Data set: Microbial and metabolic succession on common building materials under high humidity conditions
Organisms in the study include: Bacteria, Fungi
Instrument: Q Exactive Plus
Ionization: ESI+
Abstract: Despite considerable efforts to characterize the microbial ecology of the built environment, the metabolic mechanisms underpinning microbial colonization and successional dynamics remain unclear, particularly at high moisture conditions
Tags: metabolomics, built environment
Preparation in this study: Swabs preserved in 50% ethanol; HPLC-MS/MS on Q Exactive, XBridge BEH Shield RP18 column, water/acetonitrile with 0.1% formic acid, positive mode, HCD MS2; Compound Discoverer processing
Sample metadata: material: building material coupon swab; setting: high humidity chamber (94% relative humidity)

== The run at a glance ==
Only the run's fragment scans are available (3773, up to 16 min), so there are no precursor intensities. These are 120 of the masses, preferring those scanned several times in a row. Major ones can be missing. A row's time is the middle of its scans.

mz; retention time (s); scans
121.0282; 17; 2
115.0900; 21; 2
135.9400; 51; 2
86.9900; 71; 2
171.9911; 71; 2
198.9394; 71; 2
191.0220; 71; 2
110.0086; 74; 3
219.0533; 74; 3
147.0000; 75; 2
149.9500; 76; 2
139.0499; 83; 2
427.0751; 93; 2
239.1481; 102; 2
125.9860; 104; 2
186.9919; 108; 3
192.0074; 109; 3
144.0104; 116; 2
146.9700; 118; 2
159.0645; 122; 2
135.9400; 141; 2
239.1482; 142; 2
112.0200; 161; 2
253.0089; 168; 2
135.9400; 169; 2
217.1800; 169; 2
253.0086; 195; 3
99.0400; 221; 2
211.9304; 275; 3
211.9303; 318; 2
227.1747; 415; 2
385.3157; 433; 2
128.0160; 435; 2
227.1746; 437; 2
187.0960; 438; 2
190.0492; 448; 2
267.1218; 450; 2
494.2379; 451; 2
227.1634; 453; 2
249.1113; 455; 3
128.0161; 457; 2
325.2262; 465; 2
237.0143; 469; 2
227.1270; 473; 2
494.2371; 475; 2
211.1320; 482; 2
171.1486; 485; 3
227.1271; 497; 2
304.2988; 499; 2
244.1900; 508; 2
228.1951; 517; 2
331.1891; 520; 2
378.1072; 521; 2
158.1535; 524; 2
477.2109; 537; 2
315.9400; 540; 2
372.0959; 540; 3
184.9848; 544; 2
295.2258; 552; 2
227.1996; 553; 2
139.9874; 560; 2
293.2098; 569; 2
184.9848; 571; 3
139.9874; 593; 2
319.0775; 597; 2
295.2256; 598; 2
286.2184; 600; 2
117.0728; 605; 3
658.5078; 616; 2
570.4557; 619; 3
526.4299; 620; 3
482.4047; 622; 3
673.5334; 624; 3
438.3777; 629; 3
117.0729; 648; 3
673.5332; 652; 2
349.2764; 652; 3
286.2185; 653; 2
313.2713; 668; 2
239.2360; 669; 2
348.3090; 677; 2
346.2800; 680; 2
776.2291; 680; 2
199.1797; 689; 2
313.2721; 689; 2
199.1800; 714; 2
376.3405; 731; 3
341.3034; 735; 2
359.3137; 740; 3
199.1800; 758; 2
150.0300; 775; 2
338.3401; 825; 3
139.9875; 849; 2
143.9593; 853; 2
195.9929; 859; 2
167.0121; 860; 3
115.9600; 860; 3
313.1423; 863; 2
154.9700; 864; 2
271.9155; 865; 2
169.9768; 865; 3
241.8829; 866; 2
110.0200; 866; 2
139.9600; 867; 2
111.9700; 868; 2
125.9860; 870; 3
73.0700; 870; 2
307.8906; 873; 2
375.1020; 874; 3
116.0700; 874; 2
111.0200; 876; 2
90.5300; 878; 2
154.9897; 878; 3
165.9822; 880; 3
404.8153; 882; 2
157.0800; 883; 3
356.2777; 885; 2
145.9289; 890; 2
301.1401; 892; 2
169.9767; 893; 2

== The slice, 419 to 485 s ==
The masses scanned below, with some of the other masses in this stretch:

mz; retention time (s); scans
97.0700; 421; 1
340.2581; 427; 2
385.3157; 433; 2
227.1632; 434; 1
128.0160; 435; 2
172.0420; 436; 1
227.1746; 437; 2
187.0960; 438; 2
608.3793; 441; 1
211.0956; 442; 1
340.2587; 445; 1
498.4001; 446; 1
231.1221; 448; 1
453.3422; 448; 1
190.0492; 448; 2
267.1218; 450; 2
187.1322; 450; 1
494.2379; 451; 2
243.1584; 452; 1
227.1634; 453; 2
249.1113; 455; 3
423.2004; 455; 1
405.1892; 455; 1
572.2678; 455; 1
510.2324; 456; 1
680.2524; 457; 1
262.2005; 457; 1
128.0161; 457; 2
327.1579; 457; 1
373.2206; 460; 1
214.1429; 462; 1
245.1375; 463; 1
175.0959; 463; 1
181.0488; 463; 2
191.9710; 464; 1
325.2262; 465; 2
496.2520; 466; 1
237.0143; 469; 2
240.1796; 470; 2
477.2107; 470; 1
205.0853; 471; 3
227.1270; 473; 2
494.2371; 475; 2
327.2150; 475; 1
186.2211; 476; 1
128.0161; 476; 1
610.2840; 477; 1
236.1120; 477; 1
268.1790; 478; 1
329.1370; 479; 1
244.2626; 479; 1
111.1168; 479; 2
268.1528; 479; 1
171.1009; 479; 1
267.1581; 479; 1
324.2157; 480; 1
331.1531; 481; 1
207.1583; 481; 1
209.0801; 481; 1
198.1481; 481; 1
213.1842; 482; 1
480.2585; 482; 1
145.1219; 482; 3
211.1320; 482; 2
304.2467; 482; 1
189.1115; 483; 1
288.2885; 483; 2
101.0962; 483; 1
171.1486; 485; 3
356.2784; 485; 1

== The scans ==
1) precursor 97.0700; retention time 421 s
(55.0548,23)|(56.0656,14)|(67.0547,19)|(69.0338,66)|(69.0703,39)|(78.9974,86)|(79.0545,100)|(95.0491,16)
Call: No confident match or formula.

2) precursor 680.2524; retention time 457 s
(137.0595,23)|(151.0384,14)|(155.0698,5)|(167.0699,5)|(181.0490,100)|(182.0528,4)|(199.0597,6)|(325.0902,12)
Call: C32H42NO15+; most likely C32H38O15 as [M+NH4]+. No structure assigned.
Peaks:
  m/z 325.0902 C15H17O8+
  m/z 199.0597 C9H11O5+
  m/z 181.0490 C9H9O4+
  m/z 167.0699 C9H11O3+
  m/z 155.0698 C8H11O3+
  m/z 151.0384 C8H7O3+
  m/z 137.0595 C8H9O2+

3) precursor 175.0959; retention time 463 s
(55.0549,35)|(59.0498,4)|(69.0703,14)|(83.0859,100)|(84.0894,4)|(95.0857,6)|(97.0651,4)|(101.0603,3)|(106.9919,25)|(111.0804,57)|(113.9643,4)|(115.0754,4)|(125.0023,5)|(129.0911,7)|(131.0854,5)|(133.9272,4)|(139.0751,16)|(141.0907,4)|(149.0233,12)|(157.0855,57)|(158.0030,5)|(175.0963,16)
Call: [M+H]+ of C8H14O4. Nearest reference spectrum Suberic acid, O=C(O)CCCCCCC(=O)O; the fit is partial, so an isomer is as likely. Shorthand FA 8:1;O2. Compound class: Fatty Acyls.
Peaks:
  m/z 175.0963 C8H15O4+ (precursor)
  m/z 157.0855 C8H13O3+ (H2O lost)
  m/z 139.0751 C8H11O2+ (2 H2O lost)
  m/z 129.0911 C7H13O2+ (CH2O2 lost)
  m/z 111.0804 C7H11O+ (CH2O2 + H2O lost)
  m/z 97.0651 C6H9O+ (C2H6O3 lost)
  m/z 95.0857 C7H11+ (CH4O4 lost)
  m/z 83.0859 C6H11+ (C2H4O4 lost)
  m/z 69.0703 C5H9+
  m/z 55.0549 C4H7+

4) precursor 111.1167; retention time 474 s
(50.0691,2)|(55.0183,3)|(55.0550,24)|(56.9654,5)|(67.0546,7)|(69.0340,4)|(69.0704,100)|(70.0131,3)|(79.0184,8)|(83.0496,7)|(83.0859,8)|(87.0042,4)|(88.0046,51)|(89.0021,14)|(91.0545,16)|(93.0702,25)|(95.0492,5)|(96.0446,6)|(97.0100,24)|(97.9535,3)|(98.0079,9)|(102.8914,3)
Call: Ion formula C8H15+; adduct and structure open.

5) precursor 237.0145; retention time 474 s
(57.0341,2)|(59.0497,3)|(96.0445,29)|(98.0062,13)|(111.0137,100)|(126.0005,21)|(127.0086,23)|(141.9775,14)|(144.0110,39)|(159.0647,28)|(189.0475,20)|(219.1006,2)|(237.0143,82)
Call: Ion formula probably C10H9N2OS2+. Likely class: Pyridines and derivatives.
Peaks:
  m/z 237.0143 C10H9N2OS2+ (precursor)
  m/z 189.0475 C10H9N2S+ (OS lost)
  m/z 141.9775 C5H4NS2+ (C5H5NO lost)
  m/z 127.0086 C5H5NOS+•
  m/z 126.0005 C5H4NOS+
  m/z 111.0137 C5H5NS+•
  m/z 98.0062 C4H4NS+
  m/z 96.0445 C5H6NO+
Chance of each structure for C10H8N2OS2 [M+H]+:
  1-oxido-2-(pyridin-2-yldisulfanyl)pyridin-1-ium, [O-][n+]1ccccc1SSc1ccccn1 17%
  2-pyridin-2-ylsulfinylsulfanylpyridine, [O-][S+](Sc1ccccn1)c1ccccn1 7%
  other 76%

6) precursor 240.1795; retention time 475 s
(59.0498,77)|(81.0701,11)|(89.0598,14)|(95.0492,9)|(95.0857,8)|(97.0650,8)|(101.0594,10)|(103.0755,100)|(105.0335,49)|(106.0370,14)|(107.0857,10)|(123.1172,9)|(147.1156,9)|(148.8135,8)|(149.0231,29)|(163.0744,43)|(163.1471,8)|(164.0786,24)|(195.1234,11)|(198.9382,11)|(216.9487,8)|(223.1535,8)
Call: Likely Tetraglyme, COCCOCCOCCOCCOC (C10H22O5, [M+NH4]+). Likely class: Organooxygen compounds.
Peaks:
  m/z 223.1535 C10H23O5+ (NH3 lost)
  m/z 195.1234 C8H19O5+ (C2H7N lost)
  m/z 123.1172 C9H15+
  m/z 107.0857 C8H11+
  m/z 103.0755 C5H11O2+ (piece *CCOCCOC)
  m/z 101.0594 C5H9O2+
  m/z 97.0650 C6H9O+
  m/z 95.0857 C7H11+
  m/z 95.0492 C6H7O+
  m/z 89.0598 C4H9O2+ (piece *COCCOC)
  m/z 81.0701 C6H9+
  m/z 59.0498 C3H7O+
Chance of each structure for C10H22O5 [M+NH4]+:
  Tetraglyme, COCCOCCOCCOCCOC 76%
  other 24%

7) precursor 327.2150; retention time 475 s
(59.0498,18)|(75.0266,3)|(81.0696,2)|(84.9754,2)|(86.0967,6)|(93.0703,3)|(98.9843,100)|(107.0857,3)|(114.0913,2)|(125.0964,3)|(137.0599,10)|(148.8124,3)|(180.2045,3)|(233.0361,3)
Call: By mass alone: 86.0967 C5H12N+, 59.0498 C3H7O+.

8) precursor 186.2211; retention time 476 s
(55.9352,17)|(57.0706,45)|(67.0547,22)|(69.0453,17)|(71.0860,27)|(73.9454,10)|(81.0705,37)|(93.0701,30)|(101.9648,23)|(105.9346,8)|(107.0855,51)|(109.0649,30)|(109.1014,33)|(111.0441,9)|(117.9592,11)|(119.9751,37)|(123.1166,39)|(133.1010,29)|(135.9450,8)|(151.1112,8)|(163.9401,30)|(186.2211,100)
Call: Ion formula C12H28N+; adduct and structure open. Some main peaks are unassigned, so the spectrum may be mixed.

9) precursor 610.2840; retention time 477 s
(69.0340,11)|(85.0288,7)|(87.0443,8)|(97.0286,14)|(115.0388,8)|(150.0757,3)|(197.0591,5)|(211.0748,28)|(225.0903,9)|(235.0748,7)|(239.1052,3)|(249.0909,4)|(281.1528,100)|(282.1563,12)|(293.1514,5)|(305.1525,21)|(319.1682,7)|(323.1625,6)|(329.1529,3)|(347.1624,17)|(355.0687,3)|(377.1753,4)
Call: [M+NH4]+ of C30H40O12; a weak lead is Aceroside III, OCC1(O)COC(OCC2OC(OC3CCCCc4ccc(O)c(c4)Oc4ccc(cc4)CC3)C(O)C(O)C2O)C1O or something close to it.
Peaks:
  m/z 323.1625 C21H23O3+
  m/z 319.1682 C22H23O2+
  m/z 305.1525 C21H21O2+
  m/z 293.1514 C20H21O2+
  m/z 281.1528 C19H21O2+
  m/z 235.0748 C16H11O2+
  m/z 225.0903 C15H13O2+
  m/z 211.0748 C14H11O2+
  m/z 197.0591 C13H9O2+
  m/z 115.0388 C5H7O3+
  m/z 97.0286 C5H5O2+
  m/z 87.0443 C4H7O2+
  m/z 85.0288 C4H5O2+
  m/z 69.0340 C4H5O+
Chance of each structure for C30H40O12 [M+NH4]+:
  Aceroside III, OCC1(O)COC(OCC2OC(OC3CCCCc4ccc(O)c(c4)Oc4ccc(cc4)CC3)C(O)C(O)C2O)C1O 34%
  OCC1(O)COC(OCC2OC(OC3CCCCc4ccc(O)c(c4)Oc4cccc(c4)CC3)C(O)C(O)C2O)C1O 13%
  other 53%

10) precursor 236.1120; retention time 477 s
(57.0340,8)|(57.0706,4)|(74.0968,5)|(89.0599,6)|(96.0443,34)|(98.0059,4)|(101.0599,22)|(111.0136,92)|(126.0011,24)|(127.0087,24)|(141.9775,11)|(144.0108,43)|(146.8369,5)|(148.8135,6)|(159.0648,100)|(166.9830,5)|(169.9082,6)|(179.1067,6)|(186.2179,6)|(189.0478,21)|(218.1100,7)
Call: Ion formula C9H18NO6+; adduct and structure open. Some main peaks are unassigned, so the spectrum may be mixed.

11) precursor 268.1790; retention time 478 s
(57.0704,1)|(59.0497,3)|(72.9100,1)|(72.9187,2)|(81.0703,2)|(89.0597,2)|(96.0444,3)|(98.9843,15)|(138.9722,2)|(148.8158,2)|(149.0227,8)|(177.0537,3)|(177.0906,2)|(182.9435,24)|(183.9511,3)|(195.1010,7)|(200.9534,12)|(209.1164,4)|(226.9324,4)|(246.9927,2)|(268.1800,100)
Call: By mass alone: 89.0597 C4H9O2+, 81.0703 C6H9+, 59.0497 C3H7O+, 57.0704 C4H9+.

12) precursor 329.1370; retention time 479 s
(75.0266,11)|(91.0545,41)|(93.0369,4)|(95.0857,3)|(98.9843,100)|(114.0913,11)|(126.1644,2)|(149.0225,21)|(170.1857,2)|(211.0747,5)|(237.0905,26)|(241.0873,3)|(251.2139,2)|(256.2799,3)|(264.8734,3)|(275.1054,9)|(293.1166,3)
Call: C19H21O5+; most likely C19H20O5 as [M+H]+. No structure assigned. Some main peaks are unassigned, so the spectrum may be mixed.

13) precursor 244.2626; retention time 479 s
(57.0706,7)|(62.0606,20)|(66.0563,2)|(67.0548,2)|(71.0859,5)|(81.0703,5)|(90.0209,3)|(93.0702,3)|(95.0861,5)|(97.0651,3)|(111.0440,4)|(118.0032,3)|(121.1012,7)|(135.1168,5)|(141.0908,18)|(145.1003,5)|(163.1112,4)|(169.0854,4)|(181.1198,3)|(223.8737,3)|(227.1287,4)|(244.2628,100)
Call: Ion formula C15H34NO+; adduct and structure open.

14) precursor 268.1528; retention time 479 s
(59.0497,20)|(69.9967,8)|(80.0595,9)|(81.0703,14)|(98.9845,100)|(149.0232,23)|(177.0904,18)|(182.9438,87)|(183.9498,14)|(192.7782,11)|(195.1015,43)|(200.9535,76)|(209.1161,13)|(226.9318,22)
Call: Precursor loses C3H9NO2 to 177.0904. By mass alone: 81.0703 C6H9+, 59.0497 C3H7O+.

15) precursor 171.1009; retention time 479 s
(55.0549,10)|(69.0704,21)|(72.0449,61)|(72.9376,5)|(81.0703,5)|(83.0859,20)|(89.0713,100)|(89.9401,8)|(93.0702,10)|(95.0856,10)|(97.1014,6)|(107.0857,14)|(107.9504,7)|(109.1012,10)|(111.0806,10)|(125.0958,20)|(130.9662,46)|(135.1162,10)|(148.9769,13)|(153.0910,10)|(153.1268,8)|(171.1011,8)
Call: Ion formula C9H15O3+; adduct and structure open. A better scan would help confirm this.

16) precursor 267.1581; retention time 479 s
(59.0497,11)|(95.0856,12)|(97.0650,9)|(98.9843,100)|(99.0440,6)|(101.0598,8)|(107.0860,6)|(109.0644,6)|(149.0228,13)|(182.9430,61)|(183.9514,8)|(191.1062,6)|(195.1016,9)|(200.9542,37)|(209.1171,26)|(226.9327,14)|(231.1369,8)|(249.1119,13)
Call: Ion formula probably C15H23O4+. A better scan would help confirm this. Some main peaks are unassigned, so the spectrum may be mixed.

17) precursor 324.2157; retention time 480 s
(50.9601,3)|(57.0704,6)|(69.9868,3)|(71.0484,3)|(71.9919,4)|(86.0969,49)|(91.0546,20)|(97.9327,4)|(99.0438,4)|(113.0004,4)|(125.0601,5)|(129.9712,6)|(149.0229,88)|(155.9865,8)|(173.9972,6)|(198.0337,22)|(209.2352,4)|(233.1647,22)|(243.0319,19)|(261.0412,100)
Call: C18H30NO4+; most likely C18H29NO4 as [M+H]+. No structure assigned. Some main peaks are unassigned, so the spectrum may be mixed.

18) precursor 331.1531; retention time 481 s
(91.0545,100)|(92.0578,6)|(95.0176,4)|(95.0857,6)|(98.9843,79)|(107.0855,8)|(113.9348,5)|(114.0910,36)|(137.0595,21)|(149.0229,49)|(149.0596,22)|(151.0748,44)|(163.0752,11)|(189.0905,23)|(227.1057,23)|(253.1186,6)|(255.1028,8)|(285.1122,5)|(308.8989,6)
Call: C19H23O5+; most likely C19H22O5 as [M+H]+. No structure assigned.
Peaks:
  m/z 285.1122 C17H17O4+ (C2H6O lost)
  m/z 255.1028 C16H15O3+ (C3H8O2 lost)
  m/z 227.1057 C15H15O2+
  m/z 189.0905 C12H13O2+
  m/z 163.0752 C10H11O2+
  m/z 151.0748 C9H11O2+
  m/z 149.0596 C9H9O2+
  m/z 149.0229 C8H5O3+
  m/z 137.0595 C8H9O2+
  m/z 107.0855 C8H11+
  m/z 95.0857 C7H11+
  m/z 91.0545 C7H7+

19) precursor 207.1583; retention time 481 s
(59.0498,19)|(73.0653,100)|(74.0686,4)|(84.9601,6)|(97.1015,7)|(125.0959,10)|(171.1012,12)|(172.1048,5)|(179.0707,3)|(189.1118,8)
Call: C10H23O4+; most likely C10H22O4 as [M+H]+. No structure assigned. Likely class: Organooxygen compounds. A better scan would help confirm this.
Peaks:
  m/z 125.0959 C8H13O+
  m/z 97.1015 C7H13+
  m/z 73.0653 C4H9O+
  m/z 59.0498 C3H7O+
Chance of each structure for C10H22O4 [M+H]+:
  COCC(C)OCC(C)OCC(C)O 39%
  2-[2-(2-methoxypropoxy)propoxy]propan-1-ol, COC(C)COC(C)COC(C)CO 4%
  other 57%

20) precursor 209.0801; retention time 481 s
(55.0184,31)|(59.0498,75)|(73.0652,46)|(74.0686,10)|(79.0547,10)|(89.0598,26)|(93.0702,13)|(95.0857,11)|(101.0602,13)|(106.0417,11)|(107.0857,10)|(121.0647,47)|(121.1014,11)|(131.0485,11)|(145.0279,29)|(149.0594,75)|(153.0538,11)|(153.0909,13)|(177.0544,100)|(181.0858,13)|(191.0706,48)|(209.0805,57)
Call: Ion formula C11H13O4+; adduct and structure open. A better scan would help confirm this.
Peaks:
  m/z 209.0805 C11H13O4+ (precursor)
  m/z 191.0706 C11H11O3+ (H2O lost)
  m/z 181.0858 C10H13O3+ (CO lost)
  m/z 177.0544 C10H9O3+ (CH4O lost)
  m/z 153.0909 C9H13O2+ (C2O2 lost)
  m/z 153.0538 C8H9O3+ (C3H4O lost)
  m/z 149.0594 C9H9O2+ (C2H4O2 lost)
  m/z 145.0279 C9H5O2+
  m/z 131.0485 C9H7O+ (C2H6O3 lost)
  m/z 121.1014 C9H13+ (C2O4 lost)
  m/z 121.0647 C8H9O+ (C3H4O3 lost)
  m/z 107.0857 C8H11+
  m/z 106.0417 C7H6O+•
  m/z 101.0602 C5H9O2+
  m/z 95.0857 C7H11+
  m/z 93.0702 C7H9+
  m/z 89.0598 C4H9O2+
  m/z 79.0547 C6H7+
  m/z 73.0652 C4H9O+
  m/z 59.0498 C3H7O+
  m/z 55.0184 C3H3O+

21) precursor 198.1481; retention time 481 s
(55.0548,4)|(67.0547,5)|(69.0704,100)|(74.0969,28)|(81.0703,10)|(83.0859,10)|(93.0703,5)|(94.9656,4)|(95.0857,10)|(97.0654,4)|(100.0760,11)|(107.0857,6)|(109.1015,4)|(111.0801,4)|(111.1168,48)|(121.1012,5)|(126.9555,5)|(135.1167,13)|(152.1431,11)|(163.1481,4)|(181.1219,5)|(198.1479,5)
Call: Ion formula probably C11H20NO2+.
Peaks:
  m/z 198.1479 C11H20NO2+ (precursor)
  m/z 181.1219 C11H17O2+ (NH3 lost)
  m/z 152.1431 C10H18N+ (CH2O2 lost)
  m/z 135.1167 C10H15+ (CH5NO2 lost)
  m/z 121.1012 C9H13+ (C2H7NO2 lost)
  m/z 111.1168 C8H15+ (C3H5NO2 lost)
  m/z 111.0801 C7H11O+ (C4H9NO lost)
  m/z 109.1015 C8H13+ (C3H7NO2 lost)
  m/z 107.0857 C8H11+ (C3H9NO2 lost)
  m/z 100.0760 C5H10NO+ (C6H10O lost)
  m/z 97.0654 C6H9O+
  m/z 95.0857 C7H11+
  m/z 93.0703 C7H9+
  m/z 83.0859 C6H11+
  m/z 81.0703 C6H9+
  m/z 74.0969 C4H12N+
  m/z 69.0704 C5H9+
  m/z 67.0547 C5H7+
  m/z 55.0548 C4H7+

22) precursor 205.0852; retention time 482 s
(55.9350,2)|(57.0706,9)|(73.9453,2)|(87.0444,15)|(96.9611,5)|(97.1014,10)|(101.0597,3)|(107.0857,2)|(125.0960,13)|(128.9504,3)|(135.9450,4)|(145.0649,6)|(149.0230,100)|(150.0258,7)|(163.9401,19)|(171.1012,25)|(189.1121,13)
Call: Ion formula probably C12H13O3+.
Peaks:
  m/z 149.0230 C8H5O3+ (C4H8 lost)
  m/z 145.0649 C10H9O+ (C2H4O2 lost)
  m/z 87.0444 C4H7O2+
  m/z 57.0706 C4H9+
Chance of each structure for C12H14O4 [M+H-H2O]+:
  Monobutyl phthalate, CCCCOC(=O)c1ccccc1C(=O)O 14%
  other 86%

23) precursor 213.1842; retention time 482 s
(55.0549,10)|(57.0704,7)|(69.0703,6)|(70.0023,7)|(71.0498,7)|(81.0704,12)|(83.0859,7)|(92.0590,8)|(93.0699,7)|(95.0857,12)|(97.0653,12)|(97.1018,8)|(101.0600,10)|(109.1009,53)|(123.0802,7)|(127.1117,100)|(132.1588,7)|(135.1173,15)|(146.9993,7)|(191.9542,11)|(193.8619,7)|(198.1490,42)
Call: C13H25O2+; most likely C13H24O2 as [M+H]+. No structure assigned.
Peaks:
  m/z 135.1173 C10H15+
  m/z 127.1117 C8H15O+ (C5H10O lost)
  m/z 109.1009 C8H13+
  m/z 101.0600 C5H9O2+
  m/z 97.1018 C7H13+
  m/z 97.0653 C6H9O+
  m/z 95.0857 C7H11+
  m/z 93.0699 C7H9+
  m/z 83.0859 C6H11+
  m/z 81.0704 C6H9+
  m/z 71.0498 C4H7O+
  m/z 69.0703 C5H9+
  m/z 57.0704 C4H9+
  m/z 55.0549 C4H7+

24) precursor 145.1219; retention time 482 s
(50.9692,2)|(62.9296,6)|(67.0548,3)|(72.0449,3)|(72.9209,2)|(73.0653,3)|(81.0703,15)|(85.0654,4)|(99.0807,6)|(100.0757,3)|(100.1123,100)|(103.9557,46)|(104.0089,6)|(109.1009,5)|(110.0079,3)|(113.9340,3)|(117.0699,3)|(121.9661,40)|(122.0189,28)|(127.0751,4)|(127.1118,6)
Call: C8H17O2+; most likely C8H16O2 as [M+H]+. No structure assigned. Some main peaks are unassigned, so the spectrum may be mixed.

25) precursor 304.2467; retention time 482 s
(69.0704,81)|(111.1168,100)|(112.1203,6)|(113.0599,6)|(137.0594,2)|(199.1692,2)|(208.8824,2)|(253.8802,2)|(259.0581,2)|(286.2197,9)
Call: Likely 2,2,4-Trimethyl-1,3-pentadienol diisobutyrate, CC(C)C(=O)OCC(C)(C)C(OC(=O)C(C)C)C(C)C (C16H30O4, [M+NH4]+). Likely class: Carboxylic acids and derivatives.
Peaks:
  m/z 113.0599 C6H9O2+
  m/z 111.1168 C8H15+
  m/z 69.0704 C5H9+
Chance of each structure for C16H30O4 [M+NH4]+:
  2,2,4-Trimethyl-1,3-pentadienol diisobutyrate, CC(C)C(=O)OCC(C)(C)C(OC(=O)C(C)C)C(C)C 87%
  other 13%

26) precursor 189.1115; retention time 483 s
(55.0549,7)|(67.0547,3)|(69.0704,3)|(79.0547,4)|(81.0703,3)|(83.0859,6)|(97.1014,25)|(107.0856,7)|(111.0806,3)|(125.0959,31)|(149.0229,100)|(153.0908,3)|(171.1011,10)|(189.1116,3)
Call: [M+H]+ of C9H16O4; best candidate, uncertain: Azelaic acid, O=C(O)CCCCCCCC(=O)O. Some main peaks are unassigned, so the spectrum may be mixed.

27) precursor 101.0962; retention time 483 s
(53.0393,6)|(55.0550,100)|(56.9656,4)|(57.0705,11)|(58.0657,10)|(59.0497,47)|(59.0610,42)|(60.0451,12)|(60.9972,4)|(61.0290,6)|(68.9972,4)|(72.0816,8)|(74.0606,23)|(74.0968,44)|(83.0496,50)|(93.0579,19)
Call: C6H13O+; most likely C6H12O as [M+H]+. No structure assigned.

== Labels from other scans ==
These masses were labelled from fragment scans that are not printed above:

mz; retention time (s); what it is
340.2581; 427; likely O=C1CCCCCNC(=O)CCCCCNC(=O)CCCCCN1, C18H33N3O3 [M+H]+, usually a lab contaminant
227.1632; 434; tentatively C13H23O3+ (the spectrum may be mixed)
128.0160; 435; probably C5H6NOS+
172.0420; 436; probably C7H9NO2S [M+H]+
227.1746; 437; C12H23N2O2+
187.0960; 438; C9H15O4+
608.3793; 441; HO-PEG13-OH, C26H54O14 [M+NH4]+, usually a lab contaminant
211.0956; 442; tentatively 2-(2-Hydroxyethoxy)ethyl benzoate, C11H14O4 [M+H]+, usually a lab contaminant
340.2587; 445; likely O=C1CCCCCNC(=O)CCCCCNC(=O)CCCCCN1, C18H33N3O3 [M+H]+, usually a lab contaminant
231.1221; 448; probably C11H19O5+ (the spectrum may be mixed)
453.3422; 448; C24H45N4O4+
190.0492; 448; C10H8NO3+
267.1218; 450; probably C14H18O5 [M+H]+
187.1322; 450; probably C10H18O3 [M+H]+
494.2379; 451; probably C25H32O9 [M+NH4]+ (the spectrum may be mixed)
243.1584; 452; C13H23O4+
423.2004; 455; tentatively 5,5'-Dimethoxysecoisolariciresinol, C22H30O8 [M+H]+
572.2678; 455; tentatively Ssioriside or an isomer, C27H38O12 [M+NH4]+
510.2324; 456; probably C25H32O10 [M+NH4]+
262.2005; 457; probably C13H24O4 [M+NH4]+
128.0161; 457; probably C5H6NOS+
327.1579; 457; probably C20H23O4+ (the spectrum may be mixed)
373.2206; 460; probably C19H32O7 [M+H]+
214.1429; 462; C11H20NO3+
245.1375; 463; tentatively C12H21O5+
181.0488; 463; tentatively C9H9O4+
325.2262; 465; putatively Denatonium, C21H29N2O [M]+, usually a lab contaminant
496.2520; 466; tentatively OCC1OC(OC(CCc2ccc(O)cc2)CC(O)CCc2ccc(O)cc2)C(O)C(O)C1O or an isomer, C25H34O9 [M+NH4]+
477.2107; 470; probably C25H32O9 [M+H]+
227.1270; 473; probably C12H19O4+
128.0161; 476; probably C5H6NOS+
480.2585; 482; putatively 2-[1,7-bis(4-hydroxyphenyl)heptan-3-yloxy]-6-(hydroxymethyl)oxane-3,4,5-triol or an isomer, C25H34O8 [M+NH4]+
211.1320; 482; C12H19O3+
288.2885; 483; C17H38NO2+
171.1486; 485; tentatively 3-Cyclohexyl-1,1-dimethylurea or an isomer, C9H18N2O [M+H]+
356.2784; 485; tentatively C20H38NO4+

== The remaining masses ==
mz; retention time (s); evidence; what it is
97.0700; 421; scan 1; unknown
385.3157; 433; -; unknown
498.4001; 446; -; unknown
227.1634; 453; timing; probably [M+H-H2O]+ of the molecule that gives 262.2005 (C13H24O4)
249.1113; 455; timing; probably [M+H-H2O]+ of the molecule that gives 267.1218 (C14H18O5)
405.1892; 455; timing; probably [M+H-H2O]+ of the molecule that gives 423.2004 (tentatively 5,5'-Dimethoxysecoisolariciresinol)
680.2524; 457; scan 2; probably C32H38O15 [M+NH4]+
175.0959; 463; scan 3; tentatively Suberic acid or an isomer, C8H14O4 [M+H]+
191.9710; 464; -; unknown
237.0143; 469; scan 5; tentatively C10H9N2OS2+
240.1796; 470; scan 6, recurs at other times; likely Tetraglyme, C10H22O5 [M+NH4]+, usually a lab contaminant (perhaps background, or a peak's tail)
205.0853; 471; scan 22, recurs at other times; tentatively C12H13O3+ (perhaps background, or a peak's tail)
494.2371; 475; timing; probably [M+NH4]+ of the molecule that gives 477.2107 (C25H32O9)
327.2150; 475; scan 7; unknown
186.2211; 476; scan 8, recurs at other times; probably C12H28N+ (the spectrum may be mixed) (perhaps background, or a peak's tail)
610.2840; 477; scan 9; tentatively Aceroside III or an isomer, C30H40O12 [M+NH4]+
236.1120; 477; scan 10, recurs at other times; probably C9H18NO6+ (the spectrum may be mixed) (perhaps background, or a peak's tail)
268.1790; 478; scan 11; unknown
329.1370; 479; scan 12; probably C19H20O5 [M+H]+ (the spectrum may be mixed)
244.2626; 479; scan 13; probably C15H34NO+
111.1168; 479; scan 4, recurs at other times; probably C8H15+ (perhaps background, or a peak's tail)
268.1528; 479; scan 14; unknown
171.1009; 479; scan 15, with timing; probably [M+H-H2O]+ of the molecule that gives 189.1115 (tentatively Azelaic acid)
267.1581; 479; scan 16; tentatively C15H23O4+ (the spectrum may be mixed)
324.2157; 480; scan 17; probably C18H29NO4 [M+H]+ (the spectrum may be mixed)
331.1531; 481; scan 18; probably C19H22O5 [M+H]+
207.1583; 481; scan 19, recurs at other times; probably C10H22O4 [M+H]+ (perhaps background, or a peak's tail)
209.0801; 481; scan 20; probably C11H13O4+
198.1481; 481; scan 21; tentatively C11H20NO2+
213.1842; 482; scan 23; probably C13H24O2 [M+H]+
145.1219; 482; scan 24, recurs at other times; probably C8H16O2 [M+H]+ (the spectrum may be mixed) (perhaps background, or a peak's tail)
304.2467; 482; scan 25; likely 2,2,4-Trimethyl-1,3-pentadienol diisobutyrate, C16H30O4 [M+NH4]+, usually a lab contaminant
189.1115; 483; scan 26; tentatively Azelaic acid, C9H16O4 [M+H]+ (the spectrum may be mixed)
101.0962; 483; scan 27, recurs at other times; probably C6H12O [M+H]+ (perhaps background, or a peak's tail)

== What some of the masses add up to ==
- At 450 s, 2 masses probably come from one molecule, C14H18O5: 267.1218 [M+H]+ and 249.1113 [M+H-H2O]+.
- At 455 s, 2 masses probably come from one molecule, tentatively 5,5'-Dimethoxysecoisolariciresinol (C22H30O8): 423.2004 [M+H]+ and 405.1892 [M+H-H2O]+.
- At 457 s, 2 masses probably come from one molecule, C13H24O4: 262.2005 [M+NH4]+ and 227.1634 [M+H-H2O]+.
- At 470 s, 2 masses probably come from one molecule, C25H32O9: 477.2107 [M+H]+ and 494.2371 [M+NH4]+.
- At 483 s, 2 masses probably come from one molecule, tentatively Azelaic acid (C9H16O4): 189.1115 [M+H]+ and 171.1009 [M+H-H2O]+.